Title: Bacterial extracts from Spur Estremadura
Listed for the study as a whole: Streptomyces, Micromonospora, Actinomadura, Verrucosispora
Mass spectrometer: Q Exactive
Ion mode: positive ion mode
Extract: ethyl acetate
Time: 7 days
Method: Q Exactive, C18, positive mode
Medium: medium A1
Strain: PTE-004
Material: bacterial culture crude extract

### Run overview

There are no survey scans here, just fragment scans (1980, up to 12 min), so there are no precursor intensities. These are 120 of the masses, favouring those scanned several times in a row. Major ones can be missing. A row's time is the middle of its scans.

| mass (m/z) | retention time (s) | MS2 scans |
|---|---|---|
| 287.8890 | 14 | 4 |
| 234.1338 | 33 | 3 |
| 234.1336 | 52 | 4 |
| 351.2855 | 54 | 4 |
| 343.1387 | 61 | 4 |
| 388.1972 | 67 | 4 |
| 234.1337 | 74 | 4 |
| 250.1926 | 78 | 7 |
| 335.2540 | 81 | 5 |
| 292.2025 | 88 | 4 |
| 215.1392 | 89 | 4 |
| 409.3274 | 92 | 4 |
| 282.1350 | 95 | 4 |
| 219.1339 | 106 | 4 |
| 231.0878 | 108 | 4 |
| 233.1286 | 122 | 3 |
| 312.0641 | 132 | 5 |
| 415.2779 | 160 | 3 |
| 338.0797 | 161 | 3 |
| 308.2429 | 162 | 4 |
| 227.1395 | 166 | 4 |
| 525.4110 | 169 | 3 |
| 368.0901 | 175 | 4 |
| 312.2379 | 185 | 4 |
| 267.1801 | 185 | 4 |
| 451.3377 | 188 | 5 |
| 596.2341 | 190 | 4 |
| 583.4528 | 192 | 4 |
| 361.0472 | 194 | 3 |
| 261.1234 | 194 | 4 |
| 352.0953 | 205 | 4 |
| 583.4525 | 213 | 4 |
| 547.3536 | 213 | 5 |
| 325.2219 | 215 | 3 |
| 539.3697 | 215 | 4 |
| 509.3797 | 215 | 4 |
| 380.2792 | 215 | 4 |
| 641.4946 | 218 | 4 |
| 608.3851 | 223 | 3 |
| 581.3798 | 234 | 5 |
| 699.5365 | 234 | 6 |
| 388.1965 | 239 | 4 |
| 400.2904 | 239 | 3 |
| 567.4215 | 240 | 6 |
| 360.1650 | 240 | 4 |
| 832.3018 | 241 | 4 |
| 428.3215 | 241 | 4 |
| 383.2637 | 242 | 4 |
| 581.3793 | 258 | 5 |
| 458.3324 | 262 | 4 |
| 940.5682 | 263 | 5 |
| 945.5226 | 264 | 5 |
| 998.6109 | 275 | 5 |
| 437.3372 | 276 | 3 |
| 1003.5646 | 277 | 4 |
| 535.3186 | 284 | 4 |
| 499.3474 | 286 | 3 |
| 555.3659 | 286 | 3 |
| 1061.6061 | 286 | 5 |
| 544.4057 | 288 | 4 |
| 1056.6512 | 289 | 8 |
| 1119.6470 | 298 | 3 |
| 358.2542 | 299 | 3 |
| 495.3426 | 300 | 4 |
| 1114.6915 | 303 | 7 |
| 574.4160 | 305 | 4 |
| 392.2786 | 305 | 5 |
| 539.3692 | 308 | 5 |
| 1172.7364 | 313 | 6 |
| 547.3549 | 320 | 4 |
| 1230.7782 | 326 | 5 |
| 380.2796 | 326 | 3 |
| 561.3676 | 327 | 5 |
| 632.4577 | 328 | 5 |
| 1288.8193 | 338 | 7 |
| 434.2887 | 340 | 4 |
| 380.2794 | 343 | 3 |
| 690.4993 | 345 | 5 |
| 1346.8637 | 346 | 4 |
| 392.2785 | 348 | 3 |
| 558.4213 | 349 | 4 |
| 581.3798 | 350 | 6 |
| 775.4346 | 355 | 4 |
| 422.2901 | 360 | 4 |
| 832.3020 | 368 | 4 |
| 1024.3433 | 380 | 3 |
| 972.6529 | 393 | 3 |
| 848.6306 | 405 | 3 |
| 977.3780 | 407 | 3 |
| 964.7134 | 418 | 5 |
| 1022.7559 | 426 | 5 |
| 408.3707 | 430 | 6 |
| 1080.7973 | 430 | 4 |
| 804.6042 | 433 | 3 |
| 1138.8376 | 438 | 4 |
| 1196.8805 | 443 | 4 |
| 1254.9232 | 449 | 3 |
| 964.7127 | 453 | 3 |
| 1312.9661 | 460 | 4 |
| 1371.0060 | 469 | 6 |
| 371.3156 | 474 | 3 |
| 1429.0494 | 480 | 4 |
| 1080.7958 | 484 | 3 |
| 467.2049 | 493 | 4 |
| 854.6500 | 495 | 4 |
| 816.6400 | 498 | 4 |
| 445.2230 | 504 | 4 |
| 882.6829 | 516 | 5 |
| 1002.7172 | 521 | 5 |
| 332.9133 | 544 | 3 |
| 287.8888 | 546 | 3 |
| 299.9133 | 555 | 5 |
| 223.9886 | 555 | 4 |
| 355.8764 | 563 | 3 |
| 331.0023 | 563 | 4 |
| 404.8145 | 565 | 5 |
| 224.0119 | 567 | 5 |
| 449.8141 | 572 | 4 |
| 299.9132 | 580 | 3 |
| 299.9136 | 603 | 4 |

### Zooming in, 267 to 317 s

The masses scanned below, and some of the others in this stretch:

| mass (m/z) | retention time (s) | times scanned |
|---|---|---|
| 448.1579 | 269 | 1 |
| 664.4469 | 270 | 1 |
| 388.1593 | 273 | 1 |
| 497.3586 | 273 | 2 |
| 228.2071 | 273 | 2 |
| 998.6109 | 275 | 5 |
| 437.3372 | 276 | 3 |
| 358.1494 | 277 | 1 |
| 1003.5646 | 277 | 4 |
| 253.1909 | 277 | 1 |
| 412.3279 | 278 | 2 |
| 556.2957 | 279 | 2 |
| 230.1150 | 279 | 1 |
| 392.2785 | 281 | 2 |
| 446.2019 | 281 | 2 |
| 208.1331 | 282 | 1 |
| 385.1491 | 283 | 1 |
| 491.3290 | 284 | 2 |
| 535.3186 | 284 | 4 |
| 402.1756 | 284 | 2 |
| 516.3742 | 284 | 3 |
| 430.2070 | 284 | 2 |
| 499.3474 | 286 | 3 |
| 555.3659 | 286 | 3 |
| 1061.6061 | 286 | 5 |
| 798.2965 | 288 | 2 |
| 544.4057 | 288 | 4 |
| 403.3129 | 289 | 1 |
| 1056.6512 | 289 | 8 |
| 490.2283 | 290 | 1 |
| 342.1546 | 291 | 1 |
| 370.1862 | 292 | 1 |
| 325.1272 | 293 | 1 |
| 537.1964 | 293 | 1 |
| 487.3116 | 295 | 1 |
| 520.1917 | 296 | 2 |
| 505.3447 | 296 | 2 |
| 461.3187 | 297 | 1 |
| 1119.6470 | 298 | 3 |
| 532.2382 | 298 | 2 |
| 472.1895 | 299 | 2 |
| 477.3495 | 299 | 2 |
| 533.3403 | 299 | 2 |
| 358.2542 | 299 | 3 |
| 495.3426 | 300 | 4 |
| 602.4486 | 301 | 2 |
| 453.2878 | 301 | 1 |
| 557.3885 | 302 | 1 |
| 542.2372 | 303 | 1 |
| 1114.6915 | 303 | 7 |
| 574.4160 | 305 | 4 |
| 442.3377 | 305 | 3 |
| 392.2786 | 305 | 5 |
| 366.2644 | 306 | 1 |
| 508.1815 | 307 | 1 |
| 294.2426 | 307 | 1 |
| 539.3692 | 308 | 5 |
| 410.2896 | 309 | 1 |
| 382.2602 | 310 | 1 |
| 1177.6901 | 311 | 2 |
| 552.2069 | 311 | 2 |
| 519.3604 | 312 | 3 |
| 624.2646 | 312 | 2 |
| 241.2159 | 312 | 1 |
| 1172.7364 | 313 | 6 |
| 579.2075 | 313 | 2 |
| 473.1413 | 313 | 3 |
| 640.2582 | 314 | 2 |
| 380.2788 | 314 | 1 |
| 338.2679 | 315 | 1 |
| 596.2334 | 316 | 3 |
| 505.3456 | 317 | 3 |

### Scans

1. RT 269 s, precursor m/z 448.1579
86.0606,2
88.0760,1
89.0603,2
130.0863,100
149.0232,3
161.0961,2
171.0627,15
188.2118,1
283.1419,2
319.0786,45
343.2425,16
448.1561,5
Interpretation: Tentative formulas, best first: C20H27NNaO9+, score 0.34. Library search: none.

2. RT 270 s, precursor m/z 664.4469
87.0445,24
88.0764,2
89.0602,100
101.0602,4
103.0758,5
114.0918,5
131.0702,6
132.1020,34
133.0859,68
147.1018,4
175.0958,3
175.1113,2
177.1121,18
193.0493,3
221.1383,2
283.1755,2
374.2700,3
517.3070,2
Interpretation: The ion is C30H66NO14+.

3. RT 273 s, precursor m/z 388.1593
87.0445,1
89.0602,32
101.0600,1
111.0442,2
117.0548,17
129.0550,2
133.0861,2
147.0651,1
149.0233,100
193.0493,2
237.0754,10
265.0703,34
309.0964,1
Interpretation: Ion C17H26NO9+, likely [M+NH4]+ of C17H22O9; structure open.

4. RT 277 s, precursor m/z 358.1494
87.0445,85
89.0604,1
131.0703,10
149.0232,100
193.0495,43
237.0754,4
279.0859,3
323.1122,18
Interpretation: Ion C16H24NO8+, likely [M+NH4]+ of C16H20O8; structure open.
Candidates for C16H20O8 [M+NH4]+, with the chance of each:
CC(=O)OCCOCCOC(=O)c1ccccc1C(=O)OCCO (in silico) (0.13)
none of these (0.87)

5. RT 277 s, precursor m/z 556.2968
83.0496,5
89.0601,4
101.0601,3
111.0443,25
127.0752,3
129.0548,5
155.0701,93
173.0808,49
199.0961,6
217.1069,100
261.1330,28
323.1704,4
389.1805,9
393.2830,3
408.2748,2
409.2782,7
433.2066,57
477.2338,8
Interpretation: Ion C24H46NO13+, likely [M+NH4]+ of C24H42O13; structure open. Class: Carboxylic acids and derivatives.
Candidates for C24H42O13 [M+NH4]+, with the chance of each:
O=C(CCCCC(=O)OCCOCCOC(=O)CCCCC(=O)OCCOCCO)OCCOCCO (in silico) (0.18)
none of these (0.82)

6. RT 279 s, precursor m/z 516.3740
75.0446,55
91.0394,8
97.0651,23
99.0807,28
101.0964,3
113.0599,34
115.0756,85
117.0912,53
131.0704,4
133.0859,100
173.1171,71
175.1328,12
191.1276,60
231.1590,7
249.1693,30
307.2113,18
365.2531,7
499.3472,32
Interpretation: Ion C24H54NO10+, likely [M+NH4]+ of C24H50O10; structure open.

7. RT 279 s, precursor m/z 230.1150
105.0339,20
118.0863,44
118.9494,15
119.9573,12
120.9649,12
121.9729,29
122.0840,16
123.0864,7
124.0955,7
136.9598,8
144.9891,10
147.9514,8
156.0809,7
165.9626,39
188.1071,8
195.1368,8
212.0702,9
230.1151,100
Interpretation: The ion is C12H17NNaO2+. This ion alone may not settle the call.

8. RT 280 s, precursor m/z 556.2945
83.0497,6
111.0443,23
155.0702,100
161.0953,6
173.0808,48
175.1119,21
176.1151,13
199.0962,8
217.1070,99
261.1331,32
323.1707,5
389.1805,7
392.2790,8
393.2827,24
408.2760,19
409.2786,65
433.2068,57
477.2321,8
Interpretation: Ion C24H46NO13+, likely [M+NH4]+ of C24H42O13; structure open.
Candidates for C24H42O13 [M+NH4]+, with the chance of each:
O=C(CCCCC(=O)OCCOCCOC(=O)CCCCC(=O)OCCOCCO)OCCOCCO (in silico) (0.18)
none of these (0.82)

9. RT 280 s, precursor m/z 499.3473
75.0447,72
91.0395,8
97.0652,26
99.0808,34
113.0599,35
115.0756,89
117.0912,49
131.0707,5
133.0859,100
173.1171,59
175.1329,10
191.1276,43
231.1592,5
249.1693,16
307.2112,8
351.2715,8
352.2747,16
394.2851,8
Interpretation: Appears at about the same time as scan 6, and together they fit one molecule, C24H50O10, as [M+NH4]+ there and [M+H]+ here. So this ion is probably C24H51O10+.

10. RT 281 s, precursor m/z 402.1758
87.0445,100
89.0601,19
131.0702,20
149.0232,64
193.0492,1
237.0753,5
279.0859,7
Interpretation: Ion C18H28NO9+, likely [M+NH4]+ of C18H24O9; structure open.
Candidates for C18H24O9 [M+NH4]+, with the chance of each:
CC(=O)OCCOCCOC(=O)c1ccccc1C(=O)OCCOCCO (in silico) (0.20)
none of these (0.80)

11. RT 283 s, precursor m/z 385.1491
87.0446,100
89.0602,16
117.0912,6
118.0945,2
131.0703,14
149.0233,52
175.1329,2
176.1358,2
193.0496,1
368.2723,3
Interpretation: Comes out with scan 10, and the two masses fit one molecule, C18H24O9, as [M+NH4]+ there and [M+H]+ here. The ion is then C18H25O9+.
Candidates for C18H24O9 [M+H]+, with the chance of each:
CC(=O)OCCOCCOCCOCCOC(=O)c1ccccc1C(=O)O (in silico) (0.08)
CC(=O)OCCOCCOC(=O)c1ccccc1C(=O)OCCOCCO (in silico) (0.08)
none of these (0.84)

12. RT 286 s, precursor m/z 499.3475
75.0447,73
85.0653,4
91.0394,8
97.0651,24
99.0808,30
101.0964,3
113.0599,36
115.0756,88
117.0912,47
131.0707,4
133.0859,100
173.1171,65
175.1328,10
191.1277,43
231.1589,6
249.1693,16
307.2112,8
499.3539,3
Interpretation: Comes out with scan 6, and together they fit one molecule, C24H50O10, as [M+NH4]+ there and [M+H]+ here. That would make the ion C24H51O10+.

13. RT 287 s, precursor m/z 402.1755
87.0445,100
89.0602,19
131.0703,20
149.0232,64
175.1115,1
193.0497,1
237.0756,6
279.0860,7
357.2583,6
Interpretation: Ion C18H28NO9+, likely [M+NH4]+ of C18H24O9; structure open.
Candidates for C18H24O9 [M+NH4]+, with the chance of each:
CC(=O)OCCOCCOC(=O)c1ccccc1C(=O)OCCOCCO (in silico) (0.20)
none of these (0.80)

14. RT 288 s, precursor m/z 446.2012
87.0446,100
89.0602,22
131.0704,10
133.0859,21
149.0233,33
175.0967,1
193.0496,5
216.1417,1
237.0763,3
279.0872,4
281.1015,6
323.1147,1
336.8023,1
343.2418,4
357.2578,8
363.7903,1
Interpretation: Ion C20H32NO10+, likely [M+NH4]+ of C20H28O10; structure open. Class: Benzene and substituted derivatives.

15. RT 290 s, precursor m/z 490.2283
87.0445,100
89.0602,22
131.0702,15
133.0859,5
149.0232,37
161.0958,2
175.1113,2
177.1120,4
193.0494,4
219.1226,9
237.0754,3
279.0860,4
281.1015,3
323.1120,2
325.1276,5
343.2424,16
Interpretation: Ion C22H36NO11+, likely [M+NH4]+ of C22H32O11; structure open.

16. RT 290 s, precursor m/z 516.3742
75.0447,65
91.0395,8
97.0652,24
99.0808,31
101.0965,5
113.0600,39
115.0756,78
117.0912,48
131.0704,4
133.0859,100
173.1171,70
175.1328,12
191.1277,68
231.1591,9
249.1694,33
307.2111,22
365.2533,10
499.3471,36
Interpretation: Ion C24H54NO10+, likely [M+NH4]+ of C24H50O10; structure open.

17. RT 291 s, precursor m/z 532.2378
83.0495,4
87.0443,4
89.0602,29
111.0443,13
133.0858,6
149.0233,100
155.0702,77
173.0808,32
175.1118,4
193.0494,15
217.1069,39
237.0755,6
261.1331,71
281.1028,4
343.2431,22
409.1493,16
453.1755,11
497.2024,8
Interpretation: Ion C24H38NO12+, likely [M+NH4]+ of C24H34O12; structure open.

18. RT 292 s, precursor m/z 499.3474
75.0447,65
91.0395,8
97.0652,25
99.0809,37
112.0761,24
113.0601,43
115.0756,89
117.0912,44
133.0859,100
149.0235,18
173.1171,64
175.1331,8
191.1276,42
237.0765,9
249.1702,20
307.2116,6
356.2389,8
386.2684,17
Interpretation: This mass peaks at the same time as that of scan 6, and the two masses fit one molecule, C24H50O10, as [M+NH4]+ there and [M+H]+ here. The ion is then C24H51O10+.

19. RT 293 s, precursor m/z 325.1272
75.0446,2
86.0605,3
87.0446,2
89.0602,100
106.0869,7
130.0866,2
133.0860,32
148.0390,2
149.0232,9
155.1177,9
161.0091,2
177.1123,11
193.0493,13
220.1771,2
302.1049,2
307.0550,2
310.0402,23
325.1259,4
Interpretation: The ion is C16H21O7+. Class: Benzene and substituted derivatives.

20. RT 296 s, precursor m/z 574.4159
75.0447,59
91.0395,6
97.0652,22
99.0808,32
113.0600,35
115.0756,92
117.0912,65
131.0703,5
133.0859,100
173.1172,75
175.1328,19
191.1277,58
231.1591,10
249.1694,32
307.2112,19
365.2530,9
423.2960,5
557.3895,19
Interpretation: Ion C27H60NO11+, likely [M+NH4]+ of C27H56O11; structure open.

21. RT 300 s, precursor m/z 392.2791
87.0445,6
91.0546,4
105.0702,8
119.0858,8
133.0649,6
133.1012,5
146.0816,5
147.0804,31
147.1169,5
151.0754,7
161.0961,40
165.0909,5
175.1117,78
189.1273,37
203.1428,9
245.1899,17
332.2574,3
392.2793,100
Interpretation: The ion is best explained as C23H38NO4+.

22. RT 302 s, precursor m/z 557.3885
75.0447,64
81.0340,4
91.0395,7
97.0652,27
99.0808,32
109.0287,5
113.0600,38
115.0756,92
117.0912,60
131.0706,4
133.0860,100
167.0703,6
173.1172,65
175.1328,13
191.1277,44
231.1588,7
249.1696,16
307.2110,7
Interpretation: Appears at about the same time as scan 20, and the two masses fit one molecule, C27H56O11, as [M+NH4]+ there and [M+H]+ here. The ion is then C27H57O11+.

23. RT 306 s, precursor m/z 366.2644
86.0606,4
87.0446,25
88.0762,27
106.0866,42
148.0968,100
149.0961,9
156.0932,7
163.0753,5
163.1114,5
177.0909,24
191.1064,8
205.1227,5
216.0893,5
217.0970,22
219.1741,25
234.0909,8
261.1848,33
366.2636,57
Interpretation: Ion C21H36NO4+, likely [M+H]+ of C21H35NO4; structure open.

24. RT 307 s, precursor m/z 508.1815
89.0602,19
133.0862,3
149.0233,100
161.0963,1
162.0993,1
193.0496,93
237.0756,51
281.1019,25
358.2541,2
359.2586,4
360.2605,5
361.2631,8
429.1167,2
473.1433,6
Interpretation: Ion C24H30NO11+, likely [M+NH4]+ of C24H26O11; structure open.

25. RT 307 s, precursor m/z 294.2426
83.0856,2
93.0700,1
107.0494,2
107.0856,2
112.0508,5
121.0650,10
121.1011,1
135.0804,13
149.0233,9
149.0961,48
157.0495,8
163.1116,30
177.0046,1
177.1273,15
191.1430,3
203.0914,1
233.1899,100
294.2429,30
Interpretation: The ion is C18H32NO2+.

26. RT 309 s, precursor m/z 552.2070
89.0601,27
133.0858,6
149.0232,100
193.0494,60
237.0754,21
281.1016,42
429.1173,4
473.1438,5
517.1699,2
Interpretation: Ion C26H34NO12+, likely [M+NH4]+ of C26H30O12; structure open. Class: Carboxylic acids and derivatives.

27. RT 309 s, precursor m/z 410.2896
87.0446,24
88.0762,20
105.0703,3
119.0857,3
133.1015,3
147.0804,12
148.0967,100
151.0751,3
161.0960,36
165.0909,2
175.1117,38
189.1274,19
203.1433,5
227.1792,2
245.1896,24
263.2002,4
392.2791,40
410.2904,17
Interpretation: Ion C23H40NO5+, likely [M+H]+ of C23H39NO5; structure open.

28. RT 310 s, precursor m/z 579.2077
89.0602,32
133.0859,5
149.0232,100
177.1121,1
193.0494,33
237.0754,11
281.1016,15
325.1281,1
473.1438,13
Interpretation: Ion C28H35O13+, likely [M+H]+ of C28H34O13; structure open.
Candidates for C28H34O13 [M+H]+, with the chance of each:
O=C(OCCOCCO)c1ccccc1C(=O)OCCOCCOC(=O)c1ccccc1C(=O)OCCOCCO (0.25)
none of these (0.75)

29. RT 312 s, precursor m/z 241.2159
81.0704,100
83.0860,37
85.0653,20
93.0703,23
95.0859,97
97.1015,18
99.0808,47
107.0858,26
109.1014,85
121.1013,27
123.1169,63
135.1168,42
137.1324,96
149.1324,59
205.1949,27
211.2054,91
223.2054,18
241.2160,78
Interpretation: Ion C15H29O2+, likely [M+H]+ of C15H28O2; structure open.

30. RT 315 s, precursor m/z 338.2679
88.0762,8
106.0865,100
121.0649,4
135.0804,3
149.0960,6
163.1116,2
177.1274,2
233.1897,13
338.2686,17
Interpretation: Ion C20H36NO3+, likely [M+H]+ of C20H35NO3; structure open.
Candidates for C20H35NO3 [M+H]+, with the chance of each:
2-[[bis(2-hydroxyethyl)amino]methyl]-4-nonylphenol, CCCCCCCCCc1ccc(O)c(CN(CCO)CCO)c1 (0.21)
none of these (0.79)

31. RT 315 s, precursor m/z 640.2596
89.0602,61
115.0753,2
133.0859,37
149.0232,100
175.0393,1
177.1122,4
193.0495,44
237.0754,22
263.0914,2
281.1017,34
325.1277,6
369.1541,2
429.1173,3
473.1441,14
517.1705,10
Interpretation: Ion C30H42NO14+, likely [M+NH4]+ of C30H38O14; structure open.

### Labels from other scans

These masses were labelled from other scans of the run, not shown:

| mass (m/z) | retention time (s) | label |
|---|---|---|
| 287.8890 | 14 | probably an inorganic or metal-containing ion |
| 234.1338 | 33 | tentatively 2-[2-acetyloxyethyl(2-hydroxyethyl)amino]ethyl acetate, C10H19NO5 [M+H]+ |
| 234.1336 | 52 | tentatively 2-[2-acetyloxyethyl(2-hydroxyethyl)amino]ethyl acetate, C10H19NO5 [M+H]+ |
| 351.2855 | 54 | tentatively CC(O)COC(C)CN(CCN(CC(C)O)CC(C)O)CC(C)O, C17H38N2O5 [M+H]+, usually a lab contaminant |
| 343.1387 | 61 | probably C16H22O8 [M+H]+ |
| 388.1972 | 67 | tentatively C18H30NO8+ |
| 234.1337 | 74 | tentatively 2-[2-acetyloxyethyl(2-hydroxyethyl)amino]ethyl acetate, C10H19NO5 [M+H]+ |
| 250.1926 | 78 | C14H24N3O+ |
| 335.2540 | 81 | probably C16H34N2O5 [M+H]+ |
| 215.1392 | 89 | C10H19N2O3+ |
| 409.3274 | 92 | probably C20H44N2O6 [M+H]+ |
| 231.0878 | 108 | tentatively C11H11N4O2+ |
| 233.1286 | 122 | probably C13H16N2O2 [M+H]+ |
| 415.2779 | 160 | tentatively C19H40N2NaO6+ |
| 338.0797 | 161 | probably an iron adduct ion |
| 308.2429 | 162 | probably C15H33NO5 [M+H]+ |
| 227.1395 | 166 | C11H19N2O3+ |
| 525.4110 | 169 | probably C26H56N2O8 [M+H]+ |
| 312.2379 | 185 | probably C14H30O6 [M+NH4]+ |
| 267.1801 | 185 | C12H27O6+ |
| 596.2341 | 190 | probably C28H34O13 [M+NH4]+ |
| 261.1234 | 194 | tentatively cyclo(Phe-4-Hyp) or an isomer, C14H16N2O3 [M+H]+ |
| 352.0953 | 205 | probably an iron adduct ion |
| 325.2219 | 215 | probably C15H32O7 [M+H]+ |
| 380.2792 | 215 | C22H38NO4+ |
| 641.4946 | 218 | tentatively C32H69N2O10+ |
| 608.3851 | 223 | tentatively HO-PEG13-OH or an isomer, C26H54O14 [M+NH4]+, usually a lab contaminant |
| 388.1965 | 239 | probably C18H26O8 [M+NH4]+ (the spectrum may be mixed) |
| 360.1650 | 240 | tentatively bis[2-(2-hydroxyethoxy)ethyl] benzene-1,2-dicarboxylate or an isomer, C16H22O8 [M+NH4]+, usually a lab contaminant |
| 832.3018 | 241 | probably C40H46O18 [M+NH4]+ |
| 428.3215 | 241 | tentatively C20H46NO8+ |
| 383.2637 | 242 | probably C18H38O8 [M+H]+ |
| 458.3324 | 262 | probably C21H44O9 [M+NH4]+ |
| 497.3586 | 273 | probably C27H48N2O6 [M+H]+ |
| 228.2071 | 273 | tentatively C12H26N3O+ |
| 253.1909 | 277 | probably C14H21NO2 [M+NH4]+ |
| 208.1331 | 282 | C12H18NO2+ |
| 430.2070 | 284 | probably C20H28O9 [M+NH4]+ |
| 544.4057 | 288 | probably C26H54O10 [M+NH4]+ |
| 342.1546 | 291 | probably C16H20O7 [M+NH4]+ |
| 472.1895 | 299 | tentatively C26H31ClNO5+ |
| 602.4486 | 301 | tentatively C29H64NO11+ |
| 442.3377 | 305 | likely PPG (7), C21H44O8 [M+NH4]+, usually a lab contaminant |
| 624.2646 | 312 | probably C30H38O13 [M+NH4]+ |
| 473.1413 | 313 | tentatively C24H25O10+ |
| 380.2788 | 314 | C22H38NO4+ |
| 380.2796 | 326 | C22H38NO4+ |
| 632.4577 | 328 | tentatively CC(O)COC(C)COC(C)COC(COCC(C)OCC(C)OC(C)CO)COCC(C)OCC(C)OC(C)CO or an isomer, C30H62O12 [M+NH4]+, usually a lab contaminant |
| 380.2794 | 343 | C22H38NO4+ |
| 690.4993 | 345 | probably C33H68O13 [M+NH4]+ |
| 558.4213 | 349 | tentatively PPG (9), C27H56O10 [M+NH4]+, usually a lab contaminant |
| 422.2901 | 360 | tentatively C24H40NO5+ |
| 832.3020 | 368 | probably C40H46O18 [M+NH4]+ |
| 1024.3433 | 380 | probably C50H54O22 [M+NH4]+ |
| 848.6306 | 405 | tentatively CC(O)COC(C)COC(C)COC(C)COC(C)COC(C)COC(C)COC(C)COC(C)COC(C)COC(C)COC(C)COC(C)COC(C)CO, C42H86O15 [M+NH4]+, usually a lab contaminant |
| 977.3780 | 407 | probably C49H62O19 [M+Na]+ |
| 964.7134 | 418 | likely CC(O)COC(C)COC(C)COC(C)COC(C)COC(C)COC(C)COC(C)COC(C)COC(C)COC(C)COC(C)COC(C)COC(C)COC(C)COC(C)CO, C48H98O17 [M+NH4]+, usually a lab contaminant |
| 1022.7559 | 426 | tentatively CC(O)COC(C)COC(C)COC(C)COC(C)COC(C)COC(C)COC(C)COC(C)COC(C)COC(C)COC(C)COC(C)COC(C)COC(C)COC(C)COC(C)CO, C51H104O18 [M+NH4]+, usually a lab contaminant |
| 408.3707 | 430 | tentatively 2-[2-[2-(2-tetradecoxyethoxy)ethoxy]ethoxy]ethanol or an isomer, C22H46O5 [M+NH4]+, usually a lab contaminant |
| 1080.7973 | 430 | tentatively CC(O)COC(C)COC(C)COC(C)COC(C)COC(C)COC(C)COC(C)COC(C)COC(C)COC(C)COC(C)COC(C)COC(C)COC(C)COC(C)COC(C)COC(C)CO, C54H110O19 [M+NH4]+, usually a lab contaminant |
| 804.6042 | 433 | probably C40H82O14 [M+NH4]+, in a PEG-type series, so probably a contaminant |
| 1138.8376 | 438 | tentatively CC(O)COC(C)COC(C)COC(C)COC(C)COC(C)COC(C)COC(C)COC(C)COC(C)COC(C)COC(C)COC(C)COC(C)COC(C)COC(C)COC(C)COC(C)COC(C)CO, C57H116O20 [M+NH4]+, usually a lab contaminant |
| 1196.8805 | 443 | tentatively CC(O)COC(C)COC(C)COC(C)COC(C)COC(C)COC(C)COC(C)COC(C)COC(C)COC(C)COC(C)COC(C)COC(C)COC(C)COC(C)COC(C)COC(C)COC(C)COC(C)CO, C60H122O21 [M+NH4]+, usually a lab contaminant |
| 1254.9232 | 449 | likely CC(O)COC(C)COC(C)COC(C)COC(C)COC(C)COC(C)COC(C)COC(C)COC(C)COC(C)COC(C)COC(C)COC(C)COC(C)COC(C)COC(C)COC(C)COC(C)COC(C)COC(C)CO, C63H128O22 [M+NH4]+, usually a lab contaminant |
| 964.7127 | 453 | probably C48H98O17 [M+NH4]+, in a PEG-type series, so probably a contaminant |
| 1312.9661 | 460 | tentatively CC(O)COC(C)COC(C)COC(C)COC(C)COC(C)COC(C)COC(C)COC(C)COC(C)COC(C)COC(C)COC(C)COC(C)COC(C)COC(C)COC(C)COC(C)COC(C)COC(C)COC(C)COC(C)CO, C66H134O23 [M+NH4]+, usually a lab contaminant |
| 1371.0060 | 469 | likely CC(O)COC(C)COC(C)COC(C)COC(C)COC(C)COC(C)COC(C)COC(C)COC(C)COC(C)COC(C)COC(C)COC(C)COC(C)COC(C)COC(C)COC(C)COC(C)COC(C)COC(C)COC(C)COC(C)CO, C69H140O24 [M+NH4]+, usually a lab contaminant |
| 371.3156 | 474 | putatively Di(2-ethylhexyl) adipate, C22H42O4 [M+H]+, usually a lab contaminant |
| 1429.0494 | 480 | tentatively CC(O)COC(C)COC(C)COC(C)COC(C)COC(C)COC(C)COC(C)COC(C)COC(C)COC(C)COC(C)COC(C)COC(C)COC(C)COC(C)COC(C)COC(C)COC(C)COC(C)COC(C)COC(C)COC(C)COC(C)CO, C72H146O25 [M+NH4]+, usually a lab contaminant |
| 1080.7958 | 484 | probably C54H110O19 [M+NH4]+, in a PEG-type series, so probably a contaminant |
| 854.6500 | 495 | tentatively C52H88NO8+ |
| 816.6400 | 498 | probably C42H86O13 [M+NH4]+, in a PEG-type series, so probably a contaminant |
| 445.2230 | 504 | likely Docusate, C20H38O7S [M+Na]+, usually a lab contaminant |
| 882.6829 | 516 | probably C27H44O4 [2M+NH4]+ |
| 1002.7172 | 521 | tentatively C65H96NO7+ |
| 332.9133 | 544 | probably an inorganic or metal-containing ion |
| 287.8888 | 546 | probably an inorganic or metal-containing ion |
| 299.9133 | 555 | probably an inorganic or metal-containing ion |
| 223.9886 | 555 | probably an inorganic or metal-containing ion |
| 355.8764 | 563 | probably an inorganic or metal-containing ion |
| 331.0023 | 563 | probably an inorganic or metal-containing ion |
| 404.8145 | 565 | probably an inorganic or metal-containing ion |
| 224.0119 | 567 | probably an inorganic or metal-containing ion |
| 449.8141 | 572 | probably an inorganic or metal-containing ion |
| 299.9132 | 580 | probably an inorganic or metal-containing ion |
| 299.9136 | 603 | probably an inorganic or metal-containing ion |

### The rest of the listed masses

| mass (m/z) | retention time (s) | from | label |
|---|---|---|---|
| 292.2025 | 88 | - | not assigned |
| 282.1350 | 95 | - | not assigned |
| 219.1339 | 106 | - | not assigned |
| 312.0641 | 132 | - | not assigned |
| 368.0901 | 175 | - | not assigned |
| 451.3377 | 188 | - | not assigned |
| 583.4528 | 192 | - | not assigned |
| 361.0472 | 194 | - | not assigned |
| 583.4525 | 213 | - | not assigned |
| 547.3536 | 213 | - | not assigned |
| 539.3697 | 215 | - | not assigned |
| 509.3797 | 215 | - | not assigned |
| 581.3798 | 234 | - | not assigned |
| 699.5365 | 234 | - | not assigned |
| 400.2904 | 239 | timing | probably [M+NH4]+ of the molecule that gives 383.2637 (C18H38O8) |
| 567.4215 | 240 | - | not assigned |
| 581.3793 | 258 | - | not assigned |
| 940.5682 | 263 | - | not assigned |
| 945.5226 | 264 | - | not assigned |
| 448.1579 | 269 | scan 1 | not assigned |
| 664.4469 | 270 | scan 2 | C30H66NO14+ |
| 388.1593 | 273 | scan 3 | probably C17H22O9 [M+NH4]+ |
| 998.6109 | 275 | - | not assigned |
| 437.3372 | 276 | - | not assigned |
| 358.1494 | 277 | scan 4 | probably C16H20O8 [M+NH4]+ |
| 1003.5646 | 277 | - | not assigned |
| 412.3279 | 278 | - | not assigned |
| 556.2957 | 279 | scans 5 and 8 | probably C24H42O13 [M+NH4]+ |
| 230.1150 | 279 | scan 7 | probably C12H17NNaO2+ |
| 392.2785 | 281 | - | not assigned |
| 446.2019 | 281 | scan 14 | probably C20H28O10 [M+NH4]+ |
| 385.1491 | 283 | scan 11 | probably C18H24O9 [M+H]+ |
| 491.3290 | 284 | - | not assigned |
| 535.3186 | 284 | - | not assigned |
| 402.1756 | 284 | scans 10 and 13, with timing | probably [M+NH4]+ of the molecule that gives 385.1491 (C18H24O9) |
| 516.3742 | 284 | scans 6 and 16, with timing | probably [M+NH4]+ of the molecule that gives 499.3474 (C24H50O10) |
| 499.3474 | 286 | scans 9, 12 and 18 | probably C24H50O10 [M+H]+ |
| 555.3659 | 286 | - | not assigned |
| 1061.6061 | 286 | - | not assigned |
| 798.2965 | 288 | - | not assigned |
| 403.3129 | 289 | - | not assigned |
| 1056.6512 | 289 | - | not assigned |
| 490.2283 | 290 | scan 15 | probably C22H32O11 [M+NH4]+ |
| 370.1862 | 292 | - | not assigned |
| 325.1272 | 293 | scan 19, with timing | probably [M+H]+ of the molecule that gives 342.1546 (C16H20O7) |
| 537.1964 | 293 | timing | probably [M+Na]+ of the molecule that gives 532.2382 (C24H34O12) |
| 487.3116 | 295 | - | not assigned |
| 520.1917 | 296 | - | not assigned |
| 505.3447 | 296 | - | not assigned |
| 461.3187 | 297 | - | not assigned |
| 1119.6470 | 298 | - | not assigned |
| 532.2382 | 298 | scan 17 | probably C24H34O12 [M+NH4]+ |
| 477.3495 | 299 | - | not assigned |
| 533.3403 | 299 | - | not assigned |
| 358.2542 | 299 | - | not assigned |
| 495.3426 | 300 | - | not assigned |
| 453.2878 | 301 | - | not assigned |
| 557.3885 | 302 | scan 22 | probably C27H56O11 [M+H]+ |
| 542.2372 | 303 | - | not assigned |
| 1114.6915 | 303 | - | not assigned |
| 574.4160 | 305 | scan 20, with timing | probably [M+NH4]+ of the molecule that gives 557.3885 (C27H56O11) |
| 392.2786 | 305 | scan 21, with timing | probably [M+H-H2O]+ of the molecule that gives 410.2896 (C23H39NO5) |
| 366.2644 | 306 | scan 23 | probably C21H35NO4 [M+H]+ |
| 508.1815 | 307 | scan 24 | probably C24H26O11 [M+NH4]+, in a PEG-type series, so probably a contaminant |
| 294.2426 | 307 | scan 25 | C18H32NO2+ |
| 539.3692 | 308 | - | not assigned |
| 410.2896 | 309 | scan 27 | probably C23H39NO5 [M+H]+ |
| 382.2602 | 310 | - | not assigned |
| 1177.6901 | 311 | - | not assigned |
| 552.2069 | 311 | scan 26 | probably C26H30O12 [M+NH4]+, in a PEG-type series, so probably a contaminant |
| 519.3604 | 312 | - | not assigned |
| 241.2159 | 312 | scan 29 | probably C15H28O2 [M+H]+ |
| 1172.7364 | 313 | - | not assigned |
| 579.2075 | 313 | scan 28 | probably C28H34O13 [M+H]+ |
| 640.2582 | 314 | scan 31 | probably C30H38O14 [M+NH4]+, in a PEG-type series, so probably a contaminant |
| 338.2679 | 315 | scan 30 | probably C20H35NO3 [M+H]+ |
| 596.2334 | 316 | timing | probably [M+NH4]+ of the molecule that gives 579.2075 (C28H34O13) |
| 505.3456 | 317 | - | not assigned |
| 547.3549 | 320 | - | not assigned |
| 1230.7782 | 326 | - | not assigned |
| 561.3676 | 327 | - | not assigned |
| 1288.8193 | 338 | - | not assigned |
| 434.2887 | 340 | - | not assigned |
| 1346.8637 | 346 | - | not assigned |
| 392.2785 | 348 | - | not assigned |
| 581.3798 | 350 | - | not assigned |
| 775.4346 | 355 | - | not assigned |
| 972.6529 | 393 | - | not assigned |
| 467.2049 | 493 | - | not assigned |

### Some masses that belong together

- At 242 s, 2 masses probably come from one molecule, C18H38O8: 383.2637 [M+H]+ and 400.2904 [M+NH4]+.
- At 283 s, 2 masses probably come from one molecule, C18H24O9: 385.1491 [M+H]+ and 402.1756 [M+NH4]+.
- At 286 s, 2 masses probably come from one molecule, C24H50O10: 499.3474 [M+H]+ and 516.3742 [M+NH4]+.
- At 291 s, 2 masses probably come from one molecule, C16H20O7: 342.1546 [M+NH4]+ and 325.1272 [M+H]+.
- At 298 s, 2 masses probably come from one molecule, C24H34O12: 532.2382 [M+NH4]+ and 537.1964 [M+Na]+.
- At 302 s, 2 masses probably come from one molecule, C27H56O11: 557.3885 [M+H]+ and 574.4160 [M+NH4]+.
- At 309 s, 2 masses probably come from one molecule, C23H39NO5: 410.2896 [M+H]+ and 392.2786 [M+H-H2O]+.
- At 313 s, 2 masses probably come from one molecule, C28H34O13: 579.2075 [M+H]+ and 596.2334 [M+NH4]+.